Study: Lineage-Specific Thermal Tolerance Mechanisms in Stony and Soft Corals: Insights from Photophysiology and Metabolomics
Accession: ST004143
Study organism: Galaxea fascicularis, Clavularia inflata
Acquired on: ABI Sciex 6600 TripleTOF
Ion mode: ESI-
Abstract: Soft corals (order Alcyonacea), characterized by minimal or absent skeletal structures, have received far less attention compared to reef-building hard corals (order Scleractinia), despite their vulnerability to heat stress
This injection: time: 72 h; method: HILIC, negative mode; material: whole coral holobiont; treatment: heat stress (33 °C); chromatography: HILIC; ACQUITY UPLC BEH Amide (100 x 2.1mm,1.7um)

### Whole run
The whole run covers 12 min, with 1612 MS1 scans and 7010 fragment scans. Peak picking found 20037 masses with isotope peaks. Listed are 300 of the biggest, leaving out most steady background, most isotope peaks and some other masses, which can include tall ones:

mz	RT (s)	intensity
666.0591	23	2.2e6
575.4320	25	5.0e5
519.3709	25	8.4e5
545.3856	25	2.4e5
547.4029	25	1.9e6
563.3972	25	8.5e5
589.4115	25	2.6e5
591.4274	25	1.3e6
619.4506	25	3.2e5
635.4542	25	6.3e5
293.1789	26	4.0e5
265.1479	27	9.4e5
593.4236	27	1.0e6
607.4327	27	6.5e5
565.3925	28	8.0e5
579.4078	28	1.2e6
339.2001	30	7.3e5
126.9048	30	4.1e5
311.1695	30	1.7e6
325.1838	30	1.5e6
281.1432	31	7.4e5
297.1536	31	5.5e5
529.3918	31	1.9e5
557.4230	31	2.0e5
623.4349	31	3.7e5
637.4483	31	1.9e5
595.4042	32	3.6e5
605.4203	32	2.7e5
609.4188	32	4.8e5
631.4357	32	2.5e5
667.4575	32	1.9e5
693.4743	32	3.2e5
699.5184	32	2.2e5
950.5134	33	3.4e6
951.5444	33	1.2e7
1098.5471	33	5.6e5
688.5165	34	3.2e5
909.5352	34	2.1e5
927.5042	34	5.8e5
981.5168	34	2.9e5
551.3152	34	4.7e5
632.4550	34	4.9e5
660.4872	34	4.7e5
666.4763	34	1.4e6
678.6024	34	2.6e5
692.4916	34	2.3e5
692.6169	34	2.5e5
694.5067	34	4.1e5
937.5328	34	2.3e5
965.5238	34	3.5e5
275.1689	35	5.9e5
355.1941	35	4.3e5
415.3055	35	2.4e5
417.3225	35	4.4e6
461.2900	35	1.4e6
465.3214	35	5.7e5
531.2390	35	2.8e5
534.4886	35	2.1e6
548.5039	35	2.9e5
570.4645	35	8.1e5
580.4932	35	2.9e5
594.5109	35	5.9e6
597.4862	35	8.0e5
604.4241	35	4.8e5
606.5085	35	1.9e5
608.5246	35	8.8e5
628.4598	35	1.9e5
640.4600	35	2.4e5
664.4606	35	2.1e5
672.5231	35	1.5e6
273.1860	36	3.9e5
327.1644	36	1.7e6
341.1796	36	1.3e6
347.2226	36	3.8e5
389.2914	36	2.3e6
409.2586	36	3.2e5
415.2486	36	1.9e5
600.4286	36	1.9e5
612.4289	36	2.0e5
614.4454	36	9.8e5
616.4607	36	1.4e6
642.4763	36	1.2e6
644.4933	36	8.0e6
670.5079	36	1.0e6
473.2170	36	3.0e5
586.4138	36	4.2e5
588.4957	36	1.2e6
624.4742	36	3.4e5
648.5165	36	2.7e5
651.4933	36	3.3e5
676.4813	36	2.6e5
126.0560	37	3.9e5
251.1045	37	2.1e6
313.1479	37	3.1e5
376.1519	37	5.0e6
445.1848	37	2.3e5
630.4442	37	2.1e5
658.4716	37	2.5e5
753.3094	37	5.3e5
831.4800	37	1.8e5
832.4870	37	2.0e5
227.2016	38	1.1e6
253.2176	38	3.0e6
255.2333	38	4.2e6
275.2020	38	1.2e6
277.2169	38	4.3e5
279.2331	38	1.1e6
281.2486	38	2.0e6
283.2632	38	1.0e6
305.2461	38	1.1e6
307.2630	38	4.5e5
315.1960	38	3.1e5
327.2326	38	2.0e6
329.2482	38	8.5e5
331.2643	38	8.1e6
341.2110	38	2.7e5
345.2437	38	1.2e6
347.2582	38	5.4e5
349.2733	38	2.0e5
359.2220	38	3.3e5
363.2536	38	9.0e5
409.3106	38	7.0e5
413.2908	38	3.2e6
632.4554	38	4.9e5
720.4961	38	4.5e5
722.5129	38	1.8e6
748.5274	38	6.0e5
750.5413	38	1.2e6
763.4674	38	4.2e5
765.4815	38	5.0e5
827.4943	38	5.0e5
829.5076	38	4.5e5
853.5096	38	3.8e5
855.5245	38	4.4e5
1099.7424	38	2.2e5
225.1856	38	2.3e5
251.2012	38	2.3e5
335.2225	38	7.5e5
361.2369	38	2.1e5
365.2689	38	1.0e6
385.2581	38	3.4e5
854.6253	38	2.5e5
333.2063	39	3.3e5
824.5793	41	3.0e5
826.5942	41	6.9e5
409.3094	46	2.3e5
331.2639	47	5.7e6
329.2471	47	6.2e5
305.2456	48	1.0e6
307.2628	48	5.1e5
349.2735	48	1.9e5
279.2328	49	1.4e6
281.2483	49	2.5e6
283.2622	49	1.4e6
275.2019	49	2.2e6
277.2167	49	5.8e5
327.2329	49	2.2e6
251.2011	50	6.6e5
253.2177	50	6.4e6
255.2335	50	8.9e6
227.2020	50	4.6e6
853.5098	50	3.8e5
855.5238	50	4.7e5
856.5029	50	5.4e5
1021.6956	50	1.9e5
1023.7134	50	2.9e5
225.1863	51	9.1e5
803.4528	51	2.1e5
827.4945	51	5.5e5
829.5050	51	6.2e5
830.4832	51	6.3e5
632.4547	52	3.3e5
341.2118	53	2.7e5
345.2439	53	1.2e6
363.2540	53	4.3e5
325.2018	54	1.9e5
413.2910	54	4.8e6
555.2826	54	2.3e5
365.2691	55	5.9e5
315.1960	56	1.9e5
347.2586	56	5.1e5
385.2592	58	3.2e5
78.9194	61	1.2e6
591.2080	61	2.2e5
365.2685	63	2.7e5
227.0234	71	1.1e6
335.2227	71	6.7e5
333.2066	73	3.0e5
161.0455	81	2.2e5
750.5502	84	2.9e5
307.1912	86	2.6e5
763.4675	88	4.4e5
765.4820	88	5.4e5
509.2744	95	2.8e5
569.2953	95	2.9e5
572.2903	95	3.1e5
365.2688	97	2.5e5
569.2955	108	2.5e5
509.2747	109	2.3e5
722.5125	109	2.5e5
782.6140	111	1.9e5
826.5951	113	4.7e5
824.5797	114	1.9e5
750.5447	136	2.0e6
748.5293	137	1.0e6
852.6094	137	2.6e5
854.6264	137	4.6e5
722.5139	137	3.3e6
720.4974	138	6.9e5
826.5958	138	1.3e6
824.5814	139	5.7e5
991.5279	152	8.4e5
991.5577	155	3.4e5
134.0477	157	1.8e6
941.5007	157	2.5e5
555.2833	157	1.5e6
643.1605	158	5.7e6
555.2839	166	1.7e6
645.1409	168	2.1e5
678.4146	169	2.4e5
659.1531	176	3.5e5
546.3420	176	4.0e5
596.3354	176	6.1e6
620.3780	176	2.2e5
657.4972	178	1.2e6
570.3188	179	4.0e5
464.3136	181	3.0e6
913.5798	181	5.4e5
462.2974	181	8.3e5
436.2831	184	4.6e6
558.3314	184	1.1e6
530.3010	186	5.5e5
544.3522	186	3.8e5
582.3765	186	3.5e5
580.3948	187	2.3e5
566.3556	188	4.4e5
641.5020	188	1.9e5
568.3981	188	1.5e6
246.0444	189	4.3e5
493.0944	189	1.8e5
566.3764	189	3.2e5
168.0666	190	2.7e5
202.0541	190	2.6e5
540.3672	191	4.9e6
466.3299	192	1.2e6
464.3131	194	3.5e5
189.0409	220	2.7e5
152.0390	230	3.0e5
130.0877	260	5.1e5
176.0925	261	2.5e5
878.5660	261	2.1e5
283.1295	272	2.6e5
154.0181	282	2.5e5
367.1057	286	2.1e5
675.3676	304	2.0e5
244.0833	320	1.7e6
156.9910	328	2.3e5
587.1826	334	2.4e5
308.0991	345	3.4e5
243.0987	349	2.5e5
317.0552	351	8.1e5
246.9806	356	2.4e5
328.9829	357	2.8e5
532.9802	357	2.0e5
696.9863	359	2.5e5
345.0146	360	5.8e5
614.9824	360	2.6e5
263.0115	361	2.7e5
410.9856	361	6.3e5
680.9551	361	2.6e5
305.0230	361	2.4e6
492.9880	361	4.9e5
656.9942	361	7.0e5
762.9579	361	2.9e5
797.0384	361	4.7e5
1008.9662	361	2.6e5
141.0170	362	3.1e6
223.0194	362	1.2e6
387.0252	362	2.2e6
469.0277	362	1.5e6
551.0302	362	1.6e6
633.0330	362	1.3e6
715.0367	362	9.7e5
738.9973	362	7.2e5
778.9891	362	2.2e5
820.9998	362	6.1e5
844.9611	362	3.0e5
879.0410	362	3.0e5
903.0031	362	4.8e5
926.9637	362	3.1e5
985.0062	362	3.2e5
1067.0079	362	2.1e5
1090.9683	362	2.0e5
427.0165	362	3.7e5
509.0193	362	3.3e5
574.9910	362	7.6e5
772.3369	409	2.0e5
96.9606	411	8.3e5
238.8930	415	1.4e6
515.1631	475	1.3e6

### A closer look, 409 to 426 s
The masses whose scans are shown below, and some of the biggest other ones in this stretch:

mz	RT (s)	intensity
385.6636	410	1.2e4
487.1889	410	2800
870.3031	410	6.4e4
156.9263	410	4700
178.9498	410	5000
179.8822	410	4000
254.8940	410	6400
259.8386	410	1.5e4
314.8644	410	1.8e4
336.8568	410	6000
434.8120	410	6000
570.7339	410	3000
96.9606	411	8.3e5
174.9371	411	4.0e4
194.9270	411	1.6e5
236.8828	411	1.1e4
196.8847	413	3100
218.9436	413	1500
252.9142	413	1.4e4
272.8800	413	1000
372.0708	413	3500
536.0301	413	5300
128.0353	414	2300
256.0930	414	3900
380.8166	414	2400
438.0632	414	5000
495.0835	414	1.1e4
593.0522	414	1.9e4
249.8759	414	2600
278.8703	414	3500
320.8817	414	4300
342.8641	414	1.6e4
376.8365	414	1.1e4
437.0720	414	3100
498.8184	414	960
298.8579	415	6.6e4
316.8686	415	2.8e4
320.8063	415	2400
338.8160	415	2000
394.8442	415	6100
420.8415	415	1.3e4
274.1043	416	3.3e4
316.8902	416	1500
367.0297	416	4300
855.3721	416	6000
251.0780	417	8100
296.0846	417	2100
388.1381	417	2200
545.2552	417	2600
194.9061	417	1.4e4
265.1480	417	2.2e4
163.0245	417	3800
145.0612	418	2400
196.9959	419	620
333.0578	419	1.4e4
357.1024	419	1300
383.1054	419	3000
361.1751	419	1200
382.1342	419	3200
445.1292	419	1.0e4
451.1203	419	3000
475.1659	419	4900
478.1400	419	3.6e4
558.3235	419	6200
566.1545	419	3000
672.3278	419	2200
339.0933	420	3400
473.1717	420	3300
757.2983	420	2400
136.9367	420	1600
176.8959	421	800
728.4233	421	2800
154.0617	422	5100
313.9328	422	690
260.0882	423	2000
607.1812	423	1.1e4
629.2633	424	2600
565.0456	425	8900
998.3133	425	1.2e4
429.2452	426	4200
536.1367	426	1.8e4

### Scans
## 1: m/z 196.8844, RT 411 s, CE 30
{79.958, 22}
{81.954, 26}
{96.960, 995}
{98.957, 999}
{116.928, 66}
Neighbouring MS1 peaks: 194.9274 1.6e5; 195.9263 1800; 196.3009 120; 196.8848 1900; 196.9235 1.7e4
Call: Likely inorganic or metal-containing ion. (p = 0.80) The spectrum may be mixed.

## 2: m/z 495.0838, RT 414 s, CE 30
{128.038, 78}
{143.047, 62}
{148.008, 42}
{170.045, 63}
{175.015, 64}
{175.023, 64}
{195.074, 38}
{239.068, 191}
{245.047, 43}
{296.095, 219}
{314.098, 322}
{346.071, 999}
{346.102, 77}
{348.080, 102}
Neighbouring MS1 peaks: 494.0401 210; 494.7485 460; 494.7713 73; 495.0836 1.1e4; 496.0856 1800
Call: Ion C16H23N4O10S2-, likely [M-H]- of C16H24N4O10S2; structure open. (p = 0.83).
Annotated peaks:
- 143.047 C5H7N2O3-
- 148.008 C4H6NO3S-
- 170.045 C7H8NO4-
- 346.071 C12H16N3O7S- loss of C4H7NO3S
Candidates for C16H24N4O10S2 [M-H]-, with the chance of each:
- CC(=O)NC(CCC(=O)NC(CSSCC(NC=O)C(=O)O)C(=O)NCC(=O)O)C(=O)O (in silico): 0.16
- other: 0.84

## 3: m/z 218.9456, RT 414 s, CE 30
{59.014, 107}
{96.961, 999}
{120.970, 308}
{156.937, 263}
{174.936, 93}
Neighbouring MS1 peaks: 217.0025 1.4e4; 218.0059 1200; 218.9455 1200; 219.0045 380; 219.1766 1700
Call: Likely inorganic or metal-containing ion. A better scan would help confirm this. (p = 0.74) The spectrum may be mixed.

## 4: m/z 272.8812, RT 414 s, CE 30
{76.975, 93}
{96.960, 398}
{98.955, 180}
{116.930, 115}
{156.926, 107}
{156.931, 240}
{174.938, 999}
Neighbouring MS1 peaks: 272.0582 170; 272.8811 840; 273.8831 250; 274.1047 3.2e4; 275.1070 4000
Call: Likely inorganic or metal-containing ion. (p = 0.80)

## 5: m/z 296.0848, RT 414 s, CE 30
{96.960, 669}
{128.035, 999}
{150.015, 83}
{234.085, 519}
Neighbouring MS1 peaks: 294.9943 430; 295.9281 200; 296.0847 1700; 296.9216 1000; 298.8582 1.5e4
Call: [M+Na-2H]- of C10H17N3O6, probably gamma-Glutamylglutamine, NC(=O)CCC(NC(=O)CCC(N)C(=O)O)C(=O)O. (p = 0.74). Class: Carboxylic acids and derivatives. Another ion of the same compound would help confirm this.
Annotated peaks:
- 128.035 C5H6NO3- loss of C5H9N2NaO3
- 234.085 C9H13N3NaO3- loss of CH2O3

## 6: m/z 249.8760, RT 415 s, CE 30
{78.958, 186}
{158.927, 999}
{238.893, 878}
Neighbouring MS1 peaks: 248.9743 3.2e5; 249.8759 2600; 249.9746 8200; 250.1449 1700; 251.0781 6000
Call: Likely inorganic or metal-containing ion. A better scan would help confirm this. (p = 0.78) The spectrum may be mixed.

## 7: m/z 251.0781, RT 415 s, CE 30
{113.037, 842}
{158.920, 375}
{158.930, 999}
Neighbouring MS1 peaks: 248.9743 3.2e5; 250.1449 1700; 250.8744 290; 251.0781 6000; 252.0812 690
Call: Ion formula probably C10H11N4O4-. A better scan would help confirm this. Much of the strong signal is not assigned to this ion.

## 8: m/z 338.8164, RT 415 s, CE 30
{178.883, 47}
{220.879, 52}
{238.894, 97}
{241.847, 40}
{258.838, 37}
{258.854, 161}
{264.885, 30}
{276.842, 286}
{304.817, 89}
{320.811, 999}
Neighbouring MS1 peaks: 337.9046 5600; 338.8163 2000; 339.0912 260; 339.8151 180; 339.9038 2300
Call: Likely inorganic or metal-containing ion. (p = 0.80)

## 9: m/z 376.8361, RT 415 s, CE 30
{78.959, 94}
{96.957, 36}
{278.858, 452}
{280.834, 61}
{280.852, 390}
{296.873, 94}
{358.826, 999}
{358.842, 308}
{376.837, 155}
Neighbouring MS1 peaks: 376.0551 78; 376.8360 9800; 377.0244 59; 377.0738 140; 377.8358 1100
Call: Likely inorganic or metal-containing ion. A better scan would help confirm this. (p = 0.78)

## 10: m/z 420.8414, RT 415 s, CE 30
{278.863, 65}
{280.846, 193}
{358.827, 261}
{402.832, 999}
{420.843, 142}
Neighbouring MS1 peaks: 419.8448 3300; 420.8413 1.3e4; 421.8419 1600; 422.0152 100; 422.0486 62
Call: Likely inorganic or metal-containing ion. (p = 0.80)

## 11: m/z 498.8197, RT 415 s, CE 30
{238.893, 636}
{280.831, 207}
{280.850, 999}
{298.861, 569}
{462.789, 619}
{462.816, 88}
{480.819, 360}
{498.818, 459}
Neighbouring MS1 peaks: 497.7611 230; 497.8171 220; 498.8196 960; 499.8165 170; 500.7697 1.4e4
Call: Likely inorganic or metal-containing ion. A better scan would help confirm this. (p = 0.78)

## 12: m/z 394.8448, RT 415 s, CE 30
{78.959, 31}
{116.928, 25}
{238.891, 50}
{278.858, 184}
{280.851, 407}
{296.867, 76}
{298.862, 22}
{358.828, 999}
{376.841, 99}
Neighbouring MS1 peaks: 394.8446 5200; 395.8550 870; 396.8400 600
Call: Likely inorganic or metal-containing ion. (p = 0.80)

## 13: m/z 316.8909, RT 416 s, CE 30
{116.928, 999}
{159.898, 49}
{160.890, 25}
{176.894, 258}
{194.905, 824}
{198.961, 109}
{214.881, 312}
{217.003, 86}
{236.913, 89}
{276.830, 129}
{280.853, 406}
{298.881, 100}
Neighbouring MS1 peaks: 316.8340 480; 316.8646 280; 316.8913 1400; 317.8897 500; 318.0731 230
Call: Likely inorganic or metal-containing ion. A better scan would help confirm this. (p = 0.66)

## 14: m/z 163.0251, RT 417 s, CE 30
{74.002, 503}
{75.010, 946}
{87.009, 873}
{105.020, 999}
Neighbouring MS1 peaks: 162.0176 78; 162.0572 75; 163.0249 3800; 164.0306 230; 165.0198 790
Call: Ion formula C5H7O6-; adduct and structure open. (p = 0.99).
Annotated peaks:
- 87.009 C3H3O3- loss of C2H4O3
- 105.020 C3H5O4- loss of C2H2O2

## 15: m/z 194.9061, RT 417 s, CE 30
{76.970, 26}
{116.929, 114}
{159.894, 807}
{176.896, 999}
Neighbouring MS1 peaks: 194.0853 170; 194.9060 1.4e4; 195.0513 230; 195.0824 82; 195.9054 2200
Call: Likely inorganic or metal-containing ion. (p = 0.80)

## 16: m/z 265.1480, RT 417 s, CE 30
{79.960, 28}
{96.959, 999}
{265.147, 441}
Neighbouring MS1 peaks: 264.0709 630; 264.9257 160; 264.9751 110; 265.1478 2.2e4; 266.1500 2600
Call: Ion C12H25O4S-, likely [M-H]- of C12H26O4S; structure open. (p = 0.81). Class: Organic sulfuric acids and derivatives.
Annotated peaks:
- 96.959 HO4S- loss of C12H24
- 265.147 precursor
Candidates for C12H26O4S [M-H]-, with the chance of each:
- dodecan-6-yl hydrogen sulfate, CCCCCCC(CCCCC)OS(=O)(=O)O: 0.15
- dodecan-5-yl hydrogen sulfate, CCCCCCCC(CCCC)OS(=O)(=O)O: 0.07
- Dodecyl sulfate, CCCCCCCCCCCCOS(=O)(=O)O: 0.06
- 2-methylundecyl hydrogen sulfate, CCCCCCCCCC(C)COS(=O)(=O)O: 0.05
- 7-methylundecyl hydrogen sulfate, CCCCC(C)CCCCCCOS(=O)(=O)O: 0.05
- other: 0.62

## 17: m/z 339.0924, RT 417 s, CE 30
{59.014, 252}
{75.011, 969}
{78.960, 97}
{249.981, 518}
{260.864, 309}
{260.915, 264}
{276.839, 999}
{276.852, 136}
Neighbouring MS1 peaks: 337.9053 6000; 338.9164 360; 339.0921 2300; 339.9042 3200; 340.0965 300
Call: Ion formula probably C12H19O11-. Much of the strong signal is not assigned to this ion.

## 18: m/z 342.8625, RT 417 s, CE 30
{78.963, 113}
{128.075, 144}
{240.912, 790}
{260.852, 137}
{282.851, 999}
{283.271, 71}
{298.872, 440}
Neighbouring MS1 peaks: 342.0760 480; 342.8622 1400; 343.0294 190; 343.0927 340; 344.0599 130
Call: Likely inorganic or metal-containing ion. A better scan would help confirm this. (p = 0.78)

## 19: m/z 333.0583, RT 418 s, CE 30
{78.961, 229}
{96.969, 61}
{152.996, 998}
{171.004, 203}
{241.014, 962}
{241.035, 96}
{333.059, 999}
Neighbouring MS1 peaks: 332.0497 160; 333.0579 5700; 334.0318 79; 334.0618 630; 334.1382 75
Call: Ion formula C9H18O11P-; adduct and structure open. A better scan would help confirm this.

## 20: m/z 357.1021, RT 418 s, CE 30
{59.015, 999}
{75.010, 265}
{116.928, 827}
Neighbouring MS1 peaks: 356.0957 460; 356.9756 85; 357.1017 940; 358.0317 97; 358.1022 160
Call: Ion formula probably C12H21O12-. Another ion of the same compound would help confirm this.

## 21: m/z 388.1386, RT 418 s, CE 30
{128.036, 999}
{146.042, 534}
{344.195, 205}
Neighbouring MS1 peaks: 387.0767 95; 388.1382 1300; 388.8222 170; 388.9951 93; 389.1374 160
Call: Ion formula C20H22NO7-; adduct and structure open. (p = 0.96).
Annotated peaks:
- 128.036 C5H6NO3-

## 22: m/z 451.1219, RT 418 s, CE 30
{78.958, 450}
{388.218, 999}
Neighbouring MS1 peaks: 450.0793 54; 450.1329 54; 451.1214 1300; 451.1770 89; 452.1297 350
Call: Ion formula probably C15H28ClO13-. Another ion of the same compound would help confirm this. Much of the strong signal is not assigned to this ion.

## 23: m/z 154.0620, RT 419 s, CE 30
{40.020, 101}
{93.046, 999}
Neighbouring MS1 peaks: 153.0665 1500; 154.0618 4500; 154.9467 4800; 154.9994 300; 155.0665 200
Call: Ion C6H8N3O2-, likely [M-H]- of C6H9N3O2; structure open. A better scan would help confirm this. (p = 0.85).
Annotated peaks:
- 40.020 C2H2N- loss of C4H6N2O2
- 93.046 C5H5N2- loss of CH3NO2
Candidates for C6H9N3O2 [M-H]-, with the chance of each:
- histidine, NC(Cc1c[nH]cn1)C(=O)O: 0.25
- 3-Imidazolyl-alanine, NC(Cc1ncc[nH]1)C(=O)O: 0.03
- other: 0.72

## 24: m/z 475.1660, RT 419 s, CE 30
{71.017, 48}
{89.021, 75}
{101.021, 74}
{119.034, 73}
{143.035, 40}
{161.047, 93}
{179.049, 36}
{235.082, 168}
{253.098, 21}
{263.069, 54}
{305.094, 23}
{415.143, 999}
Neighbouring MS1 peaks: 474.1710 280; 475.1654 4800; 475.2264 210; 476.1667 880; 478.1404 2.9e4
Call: Elutes with scan 22, and together they fit one molecule, C15H28O13, as [M+Cl]- there and [M+CH3COO]- here. So this ion is probably C17H31O15-.
Annotated peaks:
- 235.082 C9H15O7-
- 415.143 C15H27O13- loss of C2H4O2

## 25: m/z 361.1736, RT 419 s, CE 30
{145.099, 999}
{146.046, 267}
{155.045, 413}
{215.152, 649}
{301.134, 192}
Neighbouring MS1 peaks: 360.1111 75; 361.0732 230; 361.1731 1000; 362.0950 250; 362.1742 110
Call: Ion formula probably C14H25N4O7-. A better scan would help confirm this. (p = 0.87).
Annotated peaks:
- 145.099 C6H13N2O2-
- 146.046 C5H8NO4-
- 155.045 C6H7N2O3-
- 215.152 C9H19N4O2- loss of C5H6O5

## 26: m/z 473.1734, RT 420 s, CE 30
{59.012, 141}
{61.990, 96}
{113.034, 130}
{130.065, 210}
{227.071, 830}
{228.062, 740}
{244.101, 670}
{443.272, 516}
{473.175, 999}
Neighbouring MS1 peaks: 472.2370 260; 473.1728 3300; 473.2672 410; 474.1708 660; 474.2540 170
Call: Ion formula C16H25N8O9-; adduct and structure open. A better scan would help confirm this. (p = 0.96)

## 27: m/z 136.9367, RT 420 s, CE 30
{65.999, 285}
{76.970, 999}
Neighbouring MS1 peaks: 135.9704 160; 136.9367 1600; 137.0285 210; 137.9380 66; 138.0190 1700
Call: Ion C2HO3S2-, likely [M-H]- of C2H2O3S2; structure open. (p = 0.96).
Annotated peaks:
- 76.970 CHO2S- loss of COS
Candidates for C2H2O3S2 [M-H]-, with the chance of each:
- sulfanylcarbonyloxymethanethioic S-acid, O=C(S)OC(=O)S: 0.18
- sulfinyl(sulfinylmethoxy)methane, O=S=COC=S=O: 0.03
- other: 0.79

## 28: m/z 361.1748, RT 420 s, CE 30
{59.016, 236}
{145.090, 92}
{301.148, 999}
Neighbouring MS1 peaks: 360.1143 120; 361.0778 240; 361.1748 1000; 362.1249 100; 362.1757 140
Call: Ion formula probably C14H25N4O7-. A better scan would help confirm this. Much of the strong signal is not assigned to this ion.

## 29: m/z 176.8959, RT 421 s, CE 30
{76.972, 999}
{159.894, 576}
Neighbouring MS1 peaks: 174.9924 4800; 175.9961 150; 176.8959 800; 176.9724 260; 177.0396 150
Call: Likely inorganic or metal-containing ion. A better scan would help confirm this. (p = 0.78)

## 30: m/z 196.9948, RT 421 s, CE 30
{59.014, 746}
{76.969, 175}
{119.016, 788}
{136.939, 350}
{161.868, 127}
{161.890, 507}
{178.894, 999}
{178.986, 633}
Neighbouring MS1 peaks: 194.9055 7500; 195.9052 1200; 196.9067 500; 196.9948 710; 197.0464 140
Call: Likely inorganic or metal-containing ion. (p = 0.80) The spectrum may be mixed.

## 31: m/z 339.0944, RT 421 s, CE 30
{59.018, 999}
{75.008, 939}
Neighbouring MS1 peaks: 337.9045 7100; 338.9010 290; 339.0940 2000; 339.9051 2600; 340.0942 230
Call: Ion formula C12H19O11-; adduct and structure open. A better scan would help confirm this. Much of the strong signal is not assigned to this ion.

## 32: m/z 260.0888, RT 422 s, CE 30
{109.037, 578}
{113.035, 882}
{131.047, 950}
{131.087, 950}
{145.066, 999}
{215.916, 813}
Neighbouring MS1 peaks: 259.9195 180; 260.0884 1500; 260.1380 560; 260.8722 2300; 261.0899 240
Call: Ion formula probably C9H14N3O6-. A better scan would help confirm this. Much of the strong signal is not assigned to this ion.

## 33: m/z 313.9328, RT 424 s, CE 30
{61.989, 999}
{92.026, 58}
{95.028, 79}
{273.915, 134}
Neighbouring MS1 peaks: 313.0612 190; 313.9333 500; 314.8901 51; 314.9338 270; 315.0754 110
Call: Likely inorganic or metal-containing ion. A better scan would help confirm this. (p = 0.76)

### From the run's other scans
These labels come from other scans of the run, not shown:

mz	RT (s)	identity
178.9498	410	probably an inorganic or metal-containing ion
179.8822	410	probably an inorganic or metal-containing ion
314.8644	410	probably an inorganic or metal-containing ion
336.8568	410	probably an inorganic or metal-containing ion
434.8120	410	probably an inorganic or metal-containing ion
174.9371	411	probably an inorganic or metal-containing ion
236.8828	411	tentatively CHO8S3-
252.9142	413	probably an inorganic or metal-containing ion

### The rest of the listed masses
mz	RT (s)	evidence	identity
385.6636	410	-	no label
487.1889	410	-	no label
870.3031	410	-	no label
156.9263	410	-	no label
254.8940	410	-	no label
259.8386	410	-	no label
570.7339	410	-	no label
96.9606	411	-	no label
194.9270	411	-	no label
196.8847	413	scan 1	probably an inorganic or metal-containing ion
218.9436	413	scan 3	probably an inorganic or metal-containing ion
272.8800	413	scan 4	probably an inorganic or metal-containing ion
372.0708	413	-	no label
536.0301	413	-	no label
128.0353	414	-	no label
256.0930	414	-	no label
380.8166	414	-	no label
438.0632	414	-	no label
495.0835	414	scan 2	probably C16H24N4O10S2 [M-H]-
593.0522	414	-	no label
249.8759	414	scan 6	probably an inorganic or metal-containing ion
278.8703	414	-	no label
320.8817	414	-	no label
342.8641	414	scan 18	probably an inorganic or metal-containing ion
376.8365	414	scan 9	probably an inorganic or metal-containing ion
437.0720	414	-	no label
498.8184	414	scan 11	probably an inorganic or metal-containing ion
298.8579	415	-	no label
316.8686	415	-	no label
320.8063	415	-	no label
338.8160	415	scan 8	probably an inorganic or metal-containing ion
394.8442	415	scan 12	probably an inorganic or metal-containing ion
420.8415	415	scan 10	probably an inorganic or metal-containing ion
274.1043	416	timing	probably [M-H]- of the molecule that gives 296.0846 (likely gamma-Glutamylglutamine)
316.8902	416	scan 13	probably an inorganic or metal-containing ion
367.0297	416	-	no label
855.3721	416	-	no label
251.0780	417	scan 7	tentatively C10H11N4O4- (the spectrum may be mixed)
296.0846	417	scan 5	likely gamma-Glutamylglutamine, C10H17N3O6 [M+Na-2H]-
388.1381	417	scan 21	C20H22NO7-
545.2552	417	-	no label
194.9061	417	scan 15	probably an inorganic or metal-containing ion
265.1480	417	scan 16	probably C12H26O4S [M-H]-
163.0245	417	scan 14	C5H7O6-
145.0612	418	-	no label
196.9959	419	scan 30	probably an inorganic or metal-containing ion
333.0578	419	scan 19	probably C9H18O11P-
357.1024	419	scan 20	tentatively C12H21O12-
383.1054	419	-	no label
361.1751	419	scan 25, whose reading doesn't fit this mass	no label
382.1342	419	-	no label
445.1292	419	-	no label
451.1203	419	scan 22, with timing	probably [M+Cl]- of the molecule that gives 475.1659 (tentatively C15H28O13)
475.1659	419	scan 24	tentatively C17H31O15-, which with 451.1203 and 478.1400 fits [M+CH3COO]- of C15H28O13
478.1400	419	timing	probably [M+NO3]- of the molecule that gives 475.1659 (tentatively C15H28O13)
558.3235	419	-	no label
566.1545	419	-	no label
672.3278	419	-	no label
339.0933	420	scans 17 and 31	tentatively C12H19O11- (the spectrum may be mixed)
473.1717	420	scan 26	probably C16H25N8O9-
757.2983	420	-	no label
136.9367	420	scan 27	probably C2H2O3S2 [M-H]-
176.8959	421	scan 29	probably an inorganic or metal-containing ion
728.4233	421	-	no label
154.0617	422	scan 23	probably C6H9N3O2 [M-H]-
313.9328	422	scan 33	probably an inorganic or metal-containing ion
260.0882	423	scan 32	tentatively C9H14N3O6- (the spectrum may be mixed)
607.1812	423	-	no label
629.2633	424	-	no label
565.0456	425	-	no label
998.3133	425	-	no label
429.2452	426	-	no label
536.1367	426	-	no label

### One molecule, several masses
- At 417 s, 2 masses probably come from one molecule, likely gamma-Glutamylglutamine (C10H17N3O6): 296.0846 [M+Na-2H]- and 274.1043 [M-H]-.
- At 419 s, 3 masses probably come from one molecule, C15H28O13: 475.1659 [M+CH3COO]-, 451.1203 [M+Cl]- and 478.1400 [M+NO3]-.